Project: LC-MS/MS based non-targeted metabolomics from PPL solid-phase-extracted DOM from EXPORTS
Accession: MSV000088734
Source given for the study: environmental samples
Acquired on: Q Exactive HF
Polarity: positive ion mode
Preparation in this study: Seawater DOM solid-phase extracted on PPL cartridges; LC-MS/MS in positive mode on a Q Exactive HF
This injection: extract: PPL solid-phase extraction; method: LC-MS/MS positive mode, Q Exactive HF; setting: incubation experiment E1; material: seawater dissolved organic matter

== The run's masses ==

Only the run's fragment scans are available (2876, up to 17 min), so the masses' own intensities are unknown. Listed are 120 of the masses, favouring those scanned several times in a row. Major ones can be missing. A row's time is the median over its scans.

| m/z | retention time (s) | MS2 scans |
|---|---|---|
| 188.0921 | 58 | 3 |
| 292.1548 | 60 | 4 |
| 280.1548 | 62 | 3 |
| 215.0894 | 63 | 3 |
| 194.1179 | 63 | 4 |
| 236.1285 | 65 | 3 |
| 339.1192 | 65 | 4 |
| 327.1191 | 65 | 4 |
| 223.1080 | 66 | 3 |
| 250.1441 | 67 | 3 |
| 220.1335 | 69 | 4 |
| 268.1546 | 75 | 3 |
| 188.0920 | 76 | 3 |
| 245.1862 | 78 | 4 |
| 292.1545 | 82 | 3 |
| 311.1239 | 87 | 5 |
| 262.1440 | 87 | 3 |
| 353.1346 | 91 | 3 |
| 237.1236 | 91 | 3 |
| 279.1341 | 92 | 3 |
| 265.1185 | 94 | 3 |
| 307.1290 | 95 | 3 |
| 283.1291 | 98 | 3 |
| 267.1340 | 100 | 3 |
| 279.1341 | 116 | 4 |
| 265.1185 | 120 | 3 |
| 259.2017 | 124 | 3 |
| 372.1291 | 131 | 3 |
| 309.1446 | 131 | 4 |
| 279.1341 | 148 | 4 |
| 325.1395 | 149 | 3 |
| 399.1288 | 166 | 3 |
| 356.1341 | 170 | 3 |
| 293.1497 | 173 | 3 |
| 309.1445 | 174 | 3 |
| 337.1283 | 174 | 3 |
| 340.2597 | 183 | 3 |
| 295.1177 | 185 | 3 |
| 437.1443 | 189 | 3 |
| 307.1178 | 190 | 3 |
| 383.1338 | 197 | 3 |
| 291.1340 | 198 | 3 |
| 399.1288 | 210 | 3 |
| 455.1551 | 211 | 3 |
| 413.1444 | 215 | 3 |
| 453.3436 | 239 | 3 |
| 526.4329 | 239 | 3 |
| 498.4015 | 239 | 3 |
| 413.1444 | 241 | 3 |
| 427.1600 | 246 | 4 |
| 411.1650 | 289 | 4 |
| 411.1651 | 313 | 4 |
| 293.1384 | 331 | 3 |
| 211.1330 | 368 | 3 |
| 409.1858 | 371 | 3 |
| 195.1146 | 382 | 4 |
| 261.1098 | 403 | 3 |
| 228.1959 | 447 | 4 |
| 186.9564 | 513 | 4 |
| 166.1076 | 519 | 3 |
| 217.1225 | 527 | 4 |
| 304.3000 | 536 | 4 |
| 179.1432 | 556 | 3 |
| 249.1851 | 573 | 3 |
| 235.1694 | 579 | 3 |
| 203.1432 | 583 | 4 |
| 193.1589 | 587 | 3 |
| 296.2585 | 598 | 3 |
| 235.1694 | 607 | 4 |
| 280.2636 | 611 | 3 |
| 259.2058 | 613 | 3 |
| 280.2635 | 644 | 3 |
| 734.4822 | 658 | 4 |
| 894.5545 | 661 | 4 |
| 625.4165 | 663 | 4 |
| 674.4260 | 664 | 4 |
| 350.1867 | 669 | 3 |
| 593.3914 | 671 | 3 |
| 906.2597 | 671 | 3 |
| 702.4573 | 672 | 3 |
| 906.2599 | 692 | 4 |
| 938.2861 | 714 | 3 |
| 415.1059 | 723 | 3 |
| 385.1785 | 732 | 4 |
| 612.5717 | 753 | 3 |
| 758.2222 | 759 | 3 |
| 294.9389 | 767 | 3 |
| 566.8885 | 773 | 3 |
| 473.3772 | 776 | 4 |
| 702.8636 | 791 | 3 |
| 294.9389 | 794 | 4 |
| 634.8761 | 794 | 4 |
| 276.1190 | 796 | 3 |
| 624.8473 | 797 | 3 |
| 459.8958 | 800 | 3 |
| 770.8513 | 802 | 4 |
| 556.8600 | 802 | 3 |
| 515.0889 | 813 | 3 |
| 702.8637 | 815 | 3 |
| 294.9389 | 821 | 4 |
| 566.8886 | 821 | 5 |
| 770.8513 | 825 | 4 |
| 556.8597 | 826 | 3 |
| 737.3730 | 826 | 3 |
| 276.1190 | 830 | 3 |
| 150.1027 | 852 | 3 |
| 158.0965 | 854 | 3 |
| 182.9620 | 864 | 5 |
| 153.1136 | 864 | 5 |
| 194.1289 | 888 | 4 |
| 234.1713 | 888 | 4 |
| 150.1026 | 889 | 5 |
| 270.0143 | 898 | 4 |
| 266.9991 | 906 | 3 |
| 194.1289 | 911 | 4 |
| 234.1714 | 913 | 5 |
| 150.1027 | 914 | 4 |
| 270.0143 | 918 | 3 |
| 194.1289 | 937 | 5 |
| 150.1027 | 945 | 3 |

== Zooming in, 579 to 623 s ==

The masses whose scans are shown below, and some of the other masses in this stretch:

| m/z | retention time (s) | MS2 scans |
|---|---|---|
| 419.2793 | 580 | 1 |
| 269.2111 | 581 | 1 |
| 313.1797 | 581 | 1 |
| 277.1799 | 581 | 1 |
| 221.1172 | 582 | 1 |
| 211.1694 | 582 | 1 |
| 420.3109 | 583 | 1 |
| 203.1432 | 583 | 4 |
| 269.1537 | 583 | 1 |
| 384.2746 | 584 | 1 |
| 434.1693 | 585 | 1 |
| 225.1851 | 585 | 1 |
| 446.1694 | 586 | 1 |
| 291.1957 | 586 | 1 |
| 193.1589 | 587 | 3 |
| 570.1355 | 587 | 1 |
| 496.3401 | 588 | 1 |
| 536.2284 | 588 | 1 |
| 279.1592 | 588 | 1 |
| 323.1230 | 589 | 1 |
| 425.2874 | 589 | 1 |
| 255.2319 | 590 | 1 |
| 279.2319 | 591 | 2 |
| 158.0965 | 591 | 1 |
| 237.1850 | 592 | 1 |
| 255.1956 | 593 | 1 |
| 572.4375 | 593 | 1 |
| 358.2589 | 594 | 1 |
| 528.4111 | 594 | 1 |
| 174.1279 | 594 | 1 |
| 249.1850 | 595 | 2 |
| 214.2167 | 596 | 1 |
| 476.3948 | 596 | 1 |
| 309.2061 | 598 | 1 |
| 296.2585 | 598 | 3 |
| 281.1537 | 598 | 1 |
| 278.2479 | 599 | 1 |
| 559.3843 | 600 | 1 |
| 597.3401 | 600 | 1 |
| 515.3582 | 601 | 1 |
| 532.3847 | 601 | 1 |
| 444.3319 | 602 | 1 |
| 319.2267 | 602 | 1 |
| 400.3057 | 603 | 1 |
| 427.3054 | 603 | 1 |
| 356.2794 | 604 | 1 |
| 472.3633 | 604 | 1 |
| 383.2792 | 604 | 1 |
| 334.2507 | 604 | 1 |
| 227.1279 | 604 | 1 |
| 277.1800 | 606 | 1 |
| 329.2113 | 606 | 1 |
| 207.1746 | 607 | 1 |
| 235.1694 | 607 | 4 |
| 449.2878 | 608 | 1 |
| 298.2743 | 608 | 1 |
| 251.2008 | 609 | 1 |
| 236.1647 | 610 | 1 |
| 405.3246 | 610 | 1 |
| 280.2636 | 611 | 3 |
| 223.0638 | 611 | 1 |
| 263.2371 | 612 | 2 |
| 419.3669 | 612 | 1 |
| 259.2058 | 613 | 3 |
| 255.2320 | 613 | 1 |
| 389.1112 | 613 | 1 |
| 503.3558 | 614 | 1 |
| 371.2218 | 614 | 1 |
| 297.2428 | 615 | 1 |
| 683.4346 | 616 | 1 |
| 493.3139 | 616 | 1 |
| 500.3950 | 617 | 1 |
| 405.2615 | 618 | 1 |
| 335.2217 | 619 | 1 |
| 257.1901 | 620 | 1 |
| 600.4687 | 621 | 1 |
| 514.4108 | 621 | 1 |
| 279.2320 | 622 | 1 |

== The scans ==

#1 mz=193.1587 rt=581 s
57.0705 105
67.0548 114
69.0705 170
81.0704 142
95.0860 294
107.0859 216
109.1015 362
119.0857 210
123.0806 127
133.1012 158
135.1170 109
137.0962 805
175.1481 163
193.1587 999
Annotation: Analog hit: Nootkatone | C=C(C)C1CCC2=CC(=O)CC(C)C2(C)C1 | [M+H]+ | delta -26.0157 | -C2H2. Likely C13H20O, observed as [M+H]+. Suggests C2H2 fewer. Treat the relationship as a lead only.
Annotated peaks: 57.0705 = C4H9+; 67.0548 = C5H7+; 69.0705 = C5H9+; 81.0704 = C6H9+; 95.0860 = C7H11+ (C6H10O lost); 107.0859 = C8H11+ (C5H10O lost); 109.1015 = C8H13+ (C5H8O lost); 119.0857 = C9H11+ (C4H10O lost); 123.0806 = C8H11O+ (C5H10 lost); 133.1012 = C10H13+ (C3H8O lost); 135.1170 = C10H15+ (C3H6O lost); 137.0962 = C9H13O+ (C4H8 lost); 175.1481 = C13H19+ (H2O lost); 193.1587 = C13H21O+ precursor

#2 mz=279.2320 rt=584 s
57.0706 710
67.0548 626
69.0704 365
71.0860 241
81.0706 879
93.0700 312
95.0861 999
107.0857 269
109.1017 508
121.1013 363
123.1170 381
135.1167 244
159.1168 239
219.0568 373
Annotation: Composition C18H31O2+; not identified further. (p = 1.00). Class: Fatty Acyls.
Annotated peaks: 57.0706 = C4H9+; 67.0548 = C5H7+; 69.0704 = C5H9+; 71.0860 = C5H11+; 81.0706 = C6H9+; 93.0700 = C7H9+; 95.0861 = C7H11+; 107.0857 = C8H11+; 109.1017 = C8H13+; 121.1013 = C9H13+; 123.1170 = C9H15+; 135.1167 = C10H15+

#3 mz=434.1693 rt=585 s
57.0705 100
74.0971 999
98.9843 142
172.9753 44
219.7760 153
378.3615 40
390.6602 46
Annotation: Small ions: 74.0971 C4H12N+, 57.0705 C4H9+. Candidate ion formulas, none certain: C18H29ClN3O7+, score 0.14. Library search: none.

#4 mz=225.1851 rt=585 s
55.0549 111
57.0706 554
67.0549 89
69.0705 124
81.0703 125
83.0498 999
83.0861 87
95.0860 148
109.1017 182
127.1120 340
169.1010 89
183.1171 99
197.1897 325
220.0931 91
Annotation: Composition C14H25O2+; not identified further. (p = 1.00).
Annotated peaks: 55.0549 = C4H7+; 57.0706 = C4H9+; 67.0549 = C5H7+; 69.0705 = C5H9+; 81.0703 = C6H9+; 83.0498 = C5H7O+; 83.0861 = C6H11+; 95.0860 = C7H11+; 109.1017 = C8H13+; 127.1120 = C8H15O+ (C6H10O lost); 197.1897 = C13H25O+ (CO lost)

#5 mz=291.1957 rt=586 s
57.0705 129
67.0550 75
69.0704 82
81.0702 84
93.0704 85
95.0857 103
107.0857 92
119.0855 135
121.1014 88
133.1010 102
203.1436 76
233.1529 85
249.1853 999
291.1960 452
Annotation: Composition C18H27O3+; not identified further. (p = 0.99).
Annotated peaks: 57.0705 = C4H9+; 67.0550 = C5H7+; 69.0704 = C5H9+; 81.0702 = C6H9+; 93.0704 = C7H9+; 95.0857 = C7H11+; 107.0857 = C8H11+; 119.0855 = C9H11+; 121.1014 = C9H13+; 133.1010 = C10H13+; 203.1436 = C14H19O+ (C4H8O2 lost); 249.1853 = C16H25O2+ (C2H2O lost); 291.1960 = C18H27O3+ precursor

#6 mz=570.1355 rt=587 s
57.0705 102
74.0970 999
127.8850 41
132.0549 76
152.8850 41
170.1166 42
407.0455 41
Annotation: Small ions: 74.0970 C4H12N+, 57.0705 C4H9+. Formula: undetermined. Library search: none.

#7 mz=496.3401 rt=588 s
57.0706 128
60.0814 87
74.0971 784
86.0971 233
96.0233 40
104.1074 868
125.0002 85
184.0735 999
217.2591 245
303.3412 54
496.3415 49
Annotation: Level 3: LPC 16:0 | C24H50NO7P | [M+H]+. The spectrum gives chain length, not branching or attachment site.
Annotated peaks: 57.0706 = C4H9+; 60.0814 = C3H10N+; 74.0971 = C4H12N+; 86.0971 = C5H12N+; 104.1074 = C5H14NO+; 125.0002 = C2H6O4P+; 184.0735 = C5H15NO4P+; 496.3415 = C24H51NO7P+ precursor

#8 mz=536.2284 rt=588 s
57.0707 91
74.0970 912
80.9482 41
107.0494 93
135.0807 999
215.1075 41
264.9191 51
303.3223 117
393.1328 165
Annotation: Candidate ion formulas, none certain: C30H34NO8+, score 0.75. If right, neutral C30H33NO8, [M+H]+. If C30H34NO8+: fragments: 215.1075 C14H15O2+, 135.0807 C9H11O+, 107.0494 C7H7O+, 74.0970 C4H12N+, 57.0707 C4H9+. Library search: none.

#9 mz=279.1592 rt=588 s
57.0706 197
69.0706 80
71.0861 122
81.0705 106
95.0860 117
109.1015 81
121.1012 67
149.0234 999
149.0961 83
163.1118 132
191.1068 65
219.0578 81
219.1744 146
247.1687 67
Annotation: Likely formula C16H22O4 ([M+H]+, ion C16H23O4+). (p = 1.00). Class: Benzene and substituted derivatives.
Structure candidates for C16H22O4 [M+H]+, most likely first: Dibutyl phthalate, CCCCOC(=O)c1ccccc1C(=O)OCCCC: 0.27; MEHP, CCCCC(CC)COC(=O)c1ccccc1C(=O)O: 0.17; Diisobutyl phthalate, CC(C)COC(=O)c1ccccc1C(=O)OCC(C)C: 0.10; Octyl hydrogen phthalate, CCCCCCCCOC(=O)c1ccccc1C(=O)O: 0.04; none of these: 0.42
Annotated peaks: 57.0706 = C4H9+; 69.0706 = C5H9+; 71.0861 = C5H11+; 81.0705 = C6H9+; 95.0860 = C7H11+; 109.1015 = C8H13+; 121.1012 = C9H13+; 149.0234 = C8H5O3+; 149.0961 = C10H13O+; 163.1118 = C11H15O+; 191.1068 = C12H15O2+ (C4H8O2 lost)

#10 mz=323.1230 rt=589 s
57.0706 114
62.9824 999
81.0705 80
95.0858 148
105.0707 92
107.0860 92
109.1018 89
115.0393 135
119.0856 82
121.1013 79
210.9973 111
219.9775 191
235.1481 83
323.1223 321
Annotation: Small ions: 121.1013 C9H13+, 119.0856 C9H11+, 115.0393 C5H7O3+, 109.1018 C8H13+, 107.0860 C8H11+, 105.0707 C8H9+, 95.0858 C7H11+, 81.0705 C6H9+. Formula: undetermined. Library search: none.

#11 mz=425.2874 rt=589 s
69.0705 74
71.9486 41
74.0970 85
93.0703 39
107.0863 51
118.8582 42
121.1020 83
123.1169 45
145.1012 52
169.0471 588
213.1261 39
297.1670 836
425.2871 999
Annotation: Likely formula C22H42O6 ([M+Na]+, ion C22H42NaO6+).

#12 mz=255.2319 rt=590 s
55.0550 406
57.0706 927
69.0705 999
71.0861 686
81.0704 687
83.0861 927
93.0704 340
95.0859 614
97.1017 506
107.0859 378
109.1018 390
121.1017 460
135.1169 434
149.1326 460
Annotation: Composition C16H31O2+; not identified further. (p = 1.00). Class: Fatty Acyls.
Annotated peaks: 55.0550 = C4H7+; 57.0706 = C4H9+; 69.0705 = C5H9+; 71.0861 = C5H11+; 81.0704 = C6H9+; 83.0861 = C6H11+; 93.0704 = C7H9+; 95.0859 = C7H11+; 97.1017 = C7H13+; 107.0859 = C8H11+; 109.1018 = C8H13+; 121.1017 = C9H13+; 135.1169 = C10H15+

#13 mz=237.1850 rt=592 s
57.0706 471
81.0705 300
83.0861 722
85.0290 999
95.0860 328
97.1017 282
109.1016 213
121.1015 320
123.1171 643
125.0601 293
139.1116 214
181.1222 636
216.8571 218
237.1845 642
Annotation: Likely formula C15H24O2 ([M+H]+, ion C15H25O2+). (p = 0.77).
Annotated peaks: 57.0706 = C4H9+; 81.0705 = C6H9+; 83.0861 = C6H11+; 85.0290 = C4H5O2+; 95.0860 = C7H11+; 97.1017 = C7H13+; 109.1016 = C8H13+; 121.1015 = C9H13+; 123.1171 = C9H15+; 125.0601 = C7H9O2+; 139.1116 = C9H15O+ (C6H10O lost); 181.1222 = C11H17O2+ (C4H8 lost); 237.1845 = C15H25O2+ precursor

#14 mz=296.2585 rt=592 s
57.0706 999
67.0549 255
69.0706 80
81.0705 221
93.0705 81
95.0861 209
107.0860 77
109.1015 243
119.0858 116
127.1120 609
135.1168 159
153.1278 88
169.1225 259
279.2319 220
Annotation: Composition C18H34NO2+; not identified further. (p = 0.99).
Annotated peaks: 57.0706 = C4H9+; 67.0549 = C5H7+; 69.0706 = C5H9+; 81.0705 = C6H9+; 93.0705 = C7H9+; 95.0861 = C7H11+; 107.0860 = C8H11+; 109.1015 = C8H13+; 119.0858 = C9H11+; 127.1120 = C8H15O+; 135.1168 = C10H15+; 153.1278 = C10H17O+; 169.1225 = C10H17O2+; 279.2319 = C18H31O2+ (NH3 lost)

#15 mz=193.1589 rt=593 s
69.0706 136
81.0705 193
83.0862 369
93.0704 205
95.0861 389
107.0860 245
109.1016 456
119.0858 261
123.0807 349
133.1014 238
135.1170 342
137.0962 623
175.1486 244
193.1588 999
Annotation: Likely formula C13H20O ([M+H]+, ion C13H21O+). (p = 0.80).
Structure candidates for C13H20O [M+H]+, most likely first: beta-ionone, CC(=O)C=CC1=C(C)CCCC1(C)C: 0.29; 2-methyl-3-(2,6,6-trimethylcyclohex-2-en-1-yl)prop-2-enal, CC(C=O)=CC1C(C)=CCCC1(C)C: 0.04; 3a,6-dimethyl-6a-propan-2-yl-3,4-dihydro-1H-pentalen-2-one, CC1=CCC2(C)CC(=O)CC12C(C)C: 0.04; CC(C)=C1CCC2(C)CC(=O)CC12C: 0.03; none of these: 0.60
Annotated peaks: 69.0706 = C5H9+; 81.0705 = C6H9+; 83.0862 = C6H11+; 93.0704 = C7H9+; 95.0861 = C7H11+ (C6H10O lost); 107.0860 = C8H11+ (C5H10O lost); 109.1016 = C8H13+ (C5H8O lost); 119.0858 = C9H11+ (C4H10O lost); 123.0807 = C8H11O+ (C5H10 lost); 133.1014 = C10H13+ (C3H8O lost); 135.1170 = C10H15+ (C3H6O lost); 137.0962 = C9H13O+ (C4H8 lost); 175.1486 = C13H19+ (H2O lost); 193.1588 = C13H21O+ precursor

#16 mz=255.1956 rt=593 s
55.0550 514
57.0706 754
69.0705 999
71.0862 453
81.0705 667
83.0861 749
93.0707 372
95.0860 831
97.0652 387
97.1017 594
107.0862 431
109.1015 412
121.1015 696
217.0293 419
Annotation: Tentatively 14-methoxy-14-oxotetradecanoic acid, COC(=O)CCCCCCCCCCCCC(=O)O or a related isomer (C15H28O4, [M+H-H2O]+). (p = 0.51).
Structure candidates for C15H28O4 [M+H-H2O]+, most likely first: 14-methoxy-14-oxotetradecanoic acid, COC(=O)CCCCCCCCCCCCC(=O)O: 0.19; none of these: 0.81
Annotated peaks: 55.0550 = C4H7+; 57.0706 = C4H9+; 69.0705 = C5H9+; 71.0862 = C5H11+; 81.0705 = C6H9+; 83.0861 = C6H11+; 93.0707 = C7H9+; 95.0860 = C7H11+; 97.0652 = C6H9O+; 97.1017 = C7H13+; 107.0862 = C8H11+; 109.1015 = C8H13+; 121.1015 = C9H13+

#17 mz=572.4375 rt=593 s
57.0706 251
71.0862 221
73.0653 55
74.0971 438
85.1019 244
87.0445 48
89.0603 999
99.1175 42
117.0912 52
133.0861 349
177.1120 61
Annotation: Composition C28H62NO10+; not identified further. (p = 1.00). Class: Organooxygen compounds.
Annotated peaks: 57.0706 = C4H9+; 71.0862 = C5H11+; 73.0653 = C4H9O+; 85.1019 = C6H13+; 87.0445 = C4H7O2+; 89.0603 = C4H9O2+; 99.1175 = C7H15+; 117.0912 = C6H13O2+; 133.0861 = C6H13O3+; 177.1120 = C8H17O4+

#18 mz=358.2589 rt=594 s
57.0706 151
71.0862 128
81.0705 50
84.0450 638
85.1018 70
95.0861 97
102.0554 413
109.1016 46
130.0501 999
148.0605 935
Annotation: C19H35NO5, [M+H]+, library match (level 2). SMILES CCCCCCCCCCCCCC(=O)NC(CCC(=O)O)C(=O)O Chain, branch and double-bond positions are not determined.
Annotated peaks: 81.0705 = C6H9+; 84.0450 = C4H6NO+; 85.1018 = C6H13+; 95.0861 = C7H11+; 102.0554 = C4H8NO2+; 109.1016 = C8H13+; 130.0501 = C5H8NO3+; 148.0605 = C5H10NO4+

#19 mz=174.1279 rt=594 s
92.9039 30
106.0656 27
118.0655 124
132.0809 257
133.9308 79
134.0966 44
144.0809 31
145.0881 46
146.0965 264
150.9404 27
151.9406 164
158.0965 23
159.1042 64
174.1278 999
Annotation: [M+H]+ of C12H15N, probably 2,2,4-Trimethyl-1,2-dihydroquinoline, CC1=CC(C)(C)Nc2ccccc21. (p = 0.78).
Structure candidates for C12H15N [M+H]+, most likely first: 2,2,4-Trimethyl-1,2-dihydroquinoline, CC1=CC(C)(C)Nc2ccccc21: 0.78; none of these: 0.22
Annotated peaks: 106.0656 = C7H8N+ (C5H8 lost); 118.0655 = C8H8N+ (C4H8 lost); 132.0809 = C9H10N+ (C3H6 lost); 134.0966 = C9H12N+ (C3H4 lost); 144.0809 = C10H10N+ (C2H6 lost); 145.0881 = C10H11N+•; 146.0965 = C10H12N+ (C2H4 lost); 158.0965 = C11H12N+ (CH4 lost); 159.1042 = C11H13N+•; 174.1278 = C12H16N+ precursor

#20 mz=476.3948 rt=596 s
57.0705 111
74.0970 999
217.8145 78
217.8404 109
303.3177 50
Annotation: Small ions: 74.0970 C4H12N+, 57.0705 C4H9+. Candidate ion formulas, none certain: C26H54NO6+, score 0.63. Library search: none.

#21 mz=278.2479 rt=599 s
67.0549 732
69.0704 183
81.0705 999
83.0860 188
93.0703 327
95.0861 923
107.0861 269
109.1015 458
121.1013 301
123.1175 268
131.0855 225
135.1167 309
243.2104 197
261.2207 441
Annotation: Likely the lipid FA 18:3 amide (C18H31NO, [M+H]+). (p = 0.73).
Annotated peaks: 67.0549 = C5H7+; 69.0704 = C5H9+; 81.0705 = C6H9+; 83.0860 = C6H11+; 93.0703 = C7H9+; 95.0861 = C7H11+; 107.0861 = C8H11+; 109.1015 = C8H13+; 121.1013 = C9H13+; 123.1175 = C9H15+; 131.0855 = C10H11+; 135.1167 = C10H15+

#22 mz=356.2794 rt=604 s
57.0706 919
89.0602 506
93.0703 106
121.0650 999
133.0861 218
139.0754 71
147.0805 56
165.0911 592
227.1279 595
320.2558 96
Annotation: [M+NH4]+ of C20H34O4, probably CC(C)(C)CC(C)(C)c1ccc(OCCOCCOCCO)cc1. (p = 0.73). Class: Benzene and substituted derivatives.
Structure candidates for C20H34O4 [M+NH4]+, most likely first: CC(C)(C)CC(C)(C)c1ccc(OCCOCCOCCO)cc1: 0.73; none of these: 0.27
Annotated peaks: 57.0706 = C4H9+ (piece *C(C)(C)C); 93.0703 = C7H9+; 121.0650 = C8H9O+; 139.0754 = C8H11O2+; 147.0805 = C10H11O+; 165.0911 = C10H13O2+; 227.1279 = C12H19O4+ (piece *c1ccc(OCCOCCOCCO)cc1)

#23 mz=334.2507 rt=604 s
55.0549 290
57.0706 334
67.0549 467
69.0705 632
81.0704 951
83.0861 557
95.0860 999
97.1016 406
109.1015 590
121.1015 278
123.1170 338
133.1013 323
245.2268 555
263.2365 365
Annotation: Small ions: 133.1013 C10H13+, 123.1170 C9H15+, 121.1015 C9H13+, 109.1015 C8H13+, 97.1016 C7H13+, 95.0860 C7H11+, 83.0861 C6H11+, 81.0704 C6H9+, 69.0705 C5H9+, 67.0549 C5H7+. Formula: undetermined. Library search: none.

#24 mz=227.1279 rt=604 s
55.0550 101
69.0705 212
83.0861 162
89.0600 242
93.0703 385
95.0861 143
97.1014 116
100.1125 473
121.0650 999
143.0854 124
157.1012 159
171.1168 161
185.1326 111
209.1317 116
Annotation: Tentatively 2-[2-(2-phenoxyethoxy)ethoxy]ethanol, OCCOCCOCCOc1ccccc1 (C12H18O4, [M+H]+). (p = 0.59).
Structure candidates for C12H18O4 [M+H]+, most likely first: 2-[2-(2-phenoxyethoxy)ethoxy]ethanol, OCCOCCOCCOc1ccccc1: 0.59; none of these: 0.41
Annotated peaks: 55.0550 = C4H7+; 69.0705 = C5H9+; 83.0861 = C6H11+; 89.0600 = C4H9O2+; 93.0703 = C7H9+; 95.0861 = C7H11+; 97.1014 = C7H13+; 121.0650 = C8H9O+; 143.0854 = C11H11+

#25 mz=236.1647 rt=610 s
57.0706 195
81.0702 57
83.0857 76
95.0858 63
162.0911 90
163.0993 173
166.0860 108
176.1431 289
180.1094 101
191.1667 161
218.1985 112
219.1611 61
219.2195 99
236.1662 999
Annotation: Tentative composition C14H22NO2+. This scan alone may not settle the call. (p = 0.83).
Annotated peaks: 57.0706 = C4H9+; 81.0702 = C6H9+; 83.0857 = C6H11+; 95.0858 = C7H11+; 162.0911 = C10H12NO+ (C4H10O lost); 163.0993 = C10H13NO+•; 166.0860 = C9H12NO2+ (C5H10 lost); 176.1431 = C12H18N+ (C2H4O2 lost); 191.1667 = C13H21N+•; 236.1662 = C14H22NO2+ precursor

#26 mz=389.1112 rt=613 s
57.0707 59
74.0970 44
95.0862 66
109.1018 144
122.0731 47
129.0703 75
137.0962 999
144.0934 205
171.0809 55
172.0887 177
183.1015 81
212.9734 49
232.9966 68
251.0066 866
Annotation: Small ions: 137.0962 C9H13O+, 129.0703 C10H9+, 109.1018 C8H13+, 95.0862 C7H11+. Formula: undetermined. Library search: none.

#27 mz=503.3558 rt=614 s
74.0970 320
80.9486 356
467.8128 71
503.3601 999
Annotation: Composition C25H52NaO8+; not identified further. This ion alone may not settle the call.

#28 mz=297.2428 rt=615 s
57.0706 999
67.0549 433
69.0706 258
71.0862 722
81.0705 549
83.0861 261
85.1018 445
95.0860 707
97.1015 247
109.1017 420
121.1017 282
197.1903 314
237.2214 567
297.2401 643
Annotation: Neutral losses: C2H4O2 to 237.2214. Small ions: 121.1017 C9H13+, 109.1017 C8H13+, 97.1015 C7H13+, 95.0860 C7H11+, 85.1018 C6H13+, 83.0861 C6H11+, 81.0705 C6H9+, 71.0862 C5H11+, 69.0706 C5H9+, 67.0549 C5H7+. Formula: undetermined. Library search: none.

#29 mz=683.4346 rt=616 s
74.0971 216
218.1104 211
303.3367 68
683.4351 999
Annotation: Composition C35H64NaO11+; not identified further. This ion alone may not settle the call.

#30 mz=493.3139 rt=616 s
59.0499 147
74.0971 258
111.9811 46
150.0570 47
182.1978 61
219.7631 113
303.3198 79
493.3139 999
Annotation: Tentative composition C26H46NaO7+. This ion alone may not settle the call.

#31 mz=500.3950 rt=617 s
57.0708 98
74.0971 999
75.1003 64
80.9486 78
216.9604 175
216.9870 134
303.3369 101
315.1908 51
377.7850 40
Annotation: Small ions: 74.0971 C4H12N+. Candidate ion formulas, none certain: C28H54NO6+, score 0.11. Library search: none.

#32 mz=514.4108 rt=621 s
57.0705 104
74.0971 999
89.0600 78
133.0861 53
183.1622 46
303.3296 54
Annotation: Candidate ion formulas, none certain: C29H56NO6+, score 0.87. If C29H56NO6+: fragments: 74.0971 C4H12N+, 57.0705 C4H9+. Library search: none.

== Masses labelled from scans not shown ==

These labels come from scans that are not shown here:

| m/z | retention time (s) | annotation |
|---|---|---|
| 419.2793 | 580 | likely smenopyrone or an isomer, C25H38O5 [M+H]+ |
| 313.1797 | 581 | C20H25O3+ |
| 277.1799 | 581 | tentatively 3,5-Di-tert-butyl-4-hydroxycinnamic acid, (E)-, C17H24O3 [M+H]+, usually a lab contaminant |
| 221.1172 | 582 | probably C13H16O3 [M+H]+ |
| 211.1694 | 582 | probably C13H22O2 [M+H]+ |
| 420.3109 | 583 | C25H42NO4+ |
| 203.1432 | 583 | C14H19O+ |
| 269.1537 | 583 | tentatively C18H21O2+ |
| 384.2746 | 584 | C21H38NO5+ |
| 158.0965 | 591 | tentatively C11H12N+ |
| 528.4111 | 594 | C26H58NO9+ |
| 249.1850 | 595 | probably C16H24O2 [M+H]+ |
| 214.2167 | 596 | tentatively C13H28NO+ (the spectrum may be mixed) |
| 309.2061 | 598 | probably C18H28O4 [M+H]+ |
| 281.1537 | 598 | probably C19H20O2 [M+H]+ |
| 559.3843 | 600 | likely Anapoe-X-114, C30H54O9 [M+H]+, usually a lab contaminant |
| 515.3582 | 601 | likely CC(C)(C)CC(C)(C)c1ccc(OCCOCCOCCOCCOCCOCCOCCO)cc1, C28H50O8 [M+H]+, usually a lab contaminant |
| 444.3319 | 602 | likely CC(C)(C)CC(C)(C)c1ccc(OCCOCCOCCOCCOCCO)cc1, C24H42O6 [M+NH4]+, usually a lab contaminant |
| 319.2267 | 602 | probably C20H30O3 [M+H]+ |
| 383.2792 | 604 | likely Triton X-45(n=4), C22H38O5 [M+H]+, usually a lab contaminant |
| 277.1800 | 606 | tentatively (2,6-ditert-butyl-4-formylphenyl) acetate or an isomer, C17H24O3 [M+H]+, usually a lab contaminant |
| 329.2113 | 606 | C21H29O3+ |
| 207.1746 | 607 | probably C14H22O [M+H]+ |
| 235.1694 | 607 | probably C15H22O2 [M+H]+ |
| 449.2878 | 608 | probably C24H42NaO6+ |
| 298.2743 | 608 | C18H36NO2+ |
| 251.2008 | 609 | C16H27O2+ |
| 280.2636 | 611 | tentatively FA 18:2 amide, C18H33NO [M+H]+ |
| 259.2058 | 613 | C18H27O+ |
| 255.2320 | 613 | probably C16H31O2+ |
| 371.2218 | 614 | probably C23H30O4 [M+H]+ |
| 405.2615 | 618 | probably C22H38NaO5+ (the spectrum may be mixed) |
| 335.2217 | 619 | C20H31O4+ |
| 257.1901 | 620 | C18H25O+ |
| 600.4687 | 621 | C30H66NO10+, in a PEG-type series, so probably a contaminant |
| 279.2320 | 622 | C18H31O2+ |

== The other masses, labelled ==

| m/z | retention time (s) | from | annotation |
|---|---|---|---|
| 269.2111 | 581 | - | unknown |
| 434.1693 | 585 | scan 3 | unknown |
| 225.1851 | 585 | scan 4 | C14H25O2+ |
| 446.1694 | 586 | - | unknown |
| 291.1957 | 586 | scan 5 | C18H27O3+ |
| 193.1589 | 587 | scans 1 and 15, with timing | probably [M+H-H2O]+ of the molecule that gives 211.1694 (C13H22O2) |
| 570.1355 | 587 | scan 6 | unknown |
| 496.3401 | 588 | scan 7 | LPC 16:0, C24H50NO7P [M+H]+ |
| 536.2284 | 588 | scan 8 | unknown |
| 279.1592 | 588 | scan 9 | probably C16H22O4 [M+H]+ |
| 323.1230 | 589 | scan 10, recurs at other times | unknown (perhaps background, or a peak's tail) |
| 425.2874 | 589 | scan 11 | probably C22H42O6 [M+Na]+ |
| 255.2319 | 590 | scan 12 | C16H31O2+ |
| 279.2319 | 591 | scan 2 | C18H31O2+ |
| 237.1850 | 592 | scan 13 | probably C15H24O2 [M+H]+ |
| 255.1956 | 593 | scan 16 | tentatively 14-methoxy-14-oxotetradecanoic acid or an isomer, C15H28O4 [M+H-H2O]+ |
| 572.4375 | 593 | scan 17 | C28H62NO10+ |
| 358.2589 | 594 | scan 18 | putatively CCCCCCCCCCCCCC(=O)NC(CCC(=O)O)C(=O)O or an isomer, C19H35NO5 [M+H]+ |
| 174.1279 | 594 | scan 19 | likely 2,2,4-Trimethyl-1,2-dihydroquinoline, C12H15N [M+H]+, usually a lab contaminant |
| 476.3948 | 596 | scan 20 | unknown |
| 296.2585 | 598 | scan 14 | C18H34NO2+ |
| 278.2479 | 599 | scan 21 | likely FA 18:3 amide, C18H31NO [M+H]+ |
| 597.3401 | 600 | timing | probably [M+K]+ of the molecule that gives 559.3843 (likely Anapoe-X-114), usually a lab contaminant |
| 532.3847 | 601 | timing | probably [M+NH4]+ of the molecule that gives 515.3582 (C28H50O8), usually a lab contaminant |
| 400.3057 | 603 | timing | probably [M+NH4]+ of the molecule that gives 383.2792 (likely Triton X-45(n=4)), usually a lab contaminant |
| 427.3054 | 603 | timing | probably [M+H]+ of the molecule that gives 444.3319 (likely CC(C)(C)CC(C)(C)c1ccc(OCCOCCOCCOCCOCCO)cc1), usually a lab contaminant |
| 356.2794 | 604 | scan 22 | likely CC(C)(C)CC(C)(C)c1ccc(OCCOCCOCCO)cc1, C20H34O4 [M+NH4]+, usually a lab contaminant |
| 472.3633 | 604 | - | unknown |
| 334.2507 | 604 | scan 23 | unknown |
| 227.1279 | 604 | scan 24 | tentatively 2-[2-(2-phenoxyethoxy)ethoxy]ethanol, C12H18O4 [M+H]+, usually a lab contaminant |
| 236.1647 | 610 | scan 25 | tentatively C14H22NO2+ |
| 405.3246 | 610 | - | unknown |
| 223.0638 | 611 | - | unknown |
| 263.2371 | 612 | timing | probably [M+H-NH3]+ of the molecule that gives 280.2636 (tentatively FA 18:2 amide) |
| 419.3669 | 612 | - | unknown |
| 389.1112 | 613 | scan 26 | unknown |
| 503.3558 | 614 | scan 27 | probably C25H52NaO8+ |
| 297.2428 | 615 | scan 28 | unknown |
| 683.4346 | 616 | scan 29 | probably C35H64NaO11+ |
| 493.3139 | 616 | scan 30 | tentatively C26H46NaO7+ |
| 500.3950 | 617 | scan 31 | unknown |
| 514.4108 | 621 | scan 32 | unknown |

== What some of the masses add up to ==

- At 582 s, 2 masses probably come from one molecule, C13H22O2: 211.1694 [M+H]+ and 193.1589 [M+H-H2O]+.
- At 600 s, 2 masses probably come from one molecule, likely Anapoe-X-114 (C30H54O9), usually a lab contaminant: 559.3843 [M+H]+ and 597.3401 [M+K]+.
- At 601 s, 2 masses probably come from one molecule, likely CC(C)(C)CC(C)(C)c1ccc(OCCOCCOCCOCCOCCOCCOCCO)cc1 (C28H50O8), usually a lab contaminant: 515.3582 [M+H]+ and 532.3847 [M+NH4]+.
- At 602 s, 2 masses probably come from one molecule, likely CC(C)(C)CC(C)(C)c1ccc(OCCOCCOCCOCCOCCO)cc1 (C24H42O6), usually a lab contaminant: 444.3319 [M+NH4]+ and 427.3054 [M+H]+.
- At 604 s, 2 masses probably come from one molecule, likely Triton X-45(n=4) (C22H38O5), usually a lab contaminant: 383.2792 [M+H]+ and 400.3057 [M+NH4]+.
- At 611 s, 2 masses probably come from one molecule, tentatively FA 18:2 amide (C18H33NO): 280.2636 [M+H]+ and 263.2371 [M+H-NH3]+.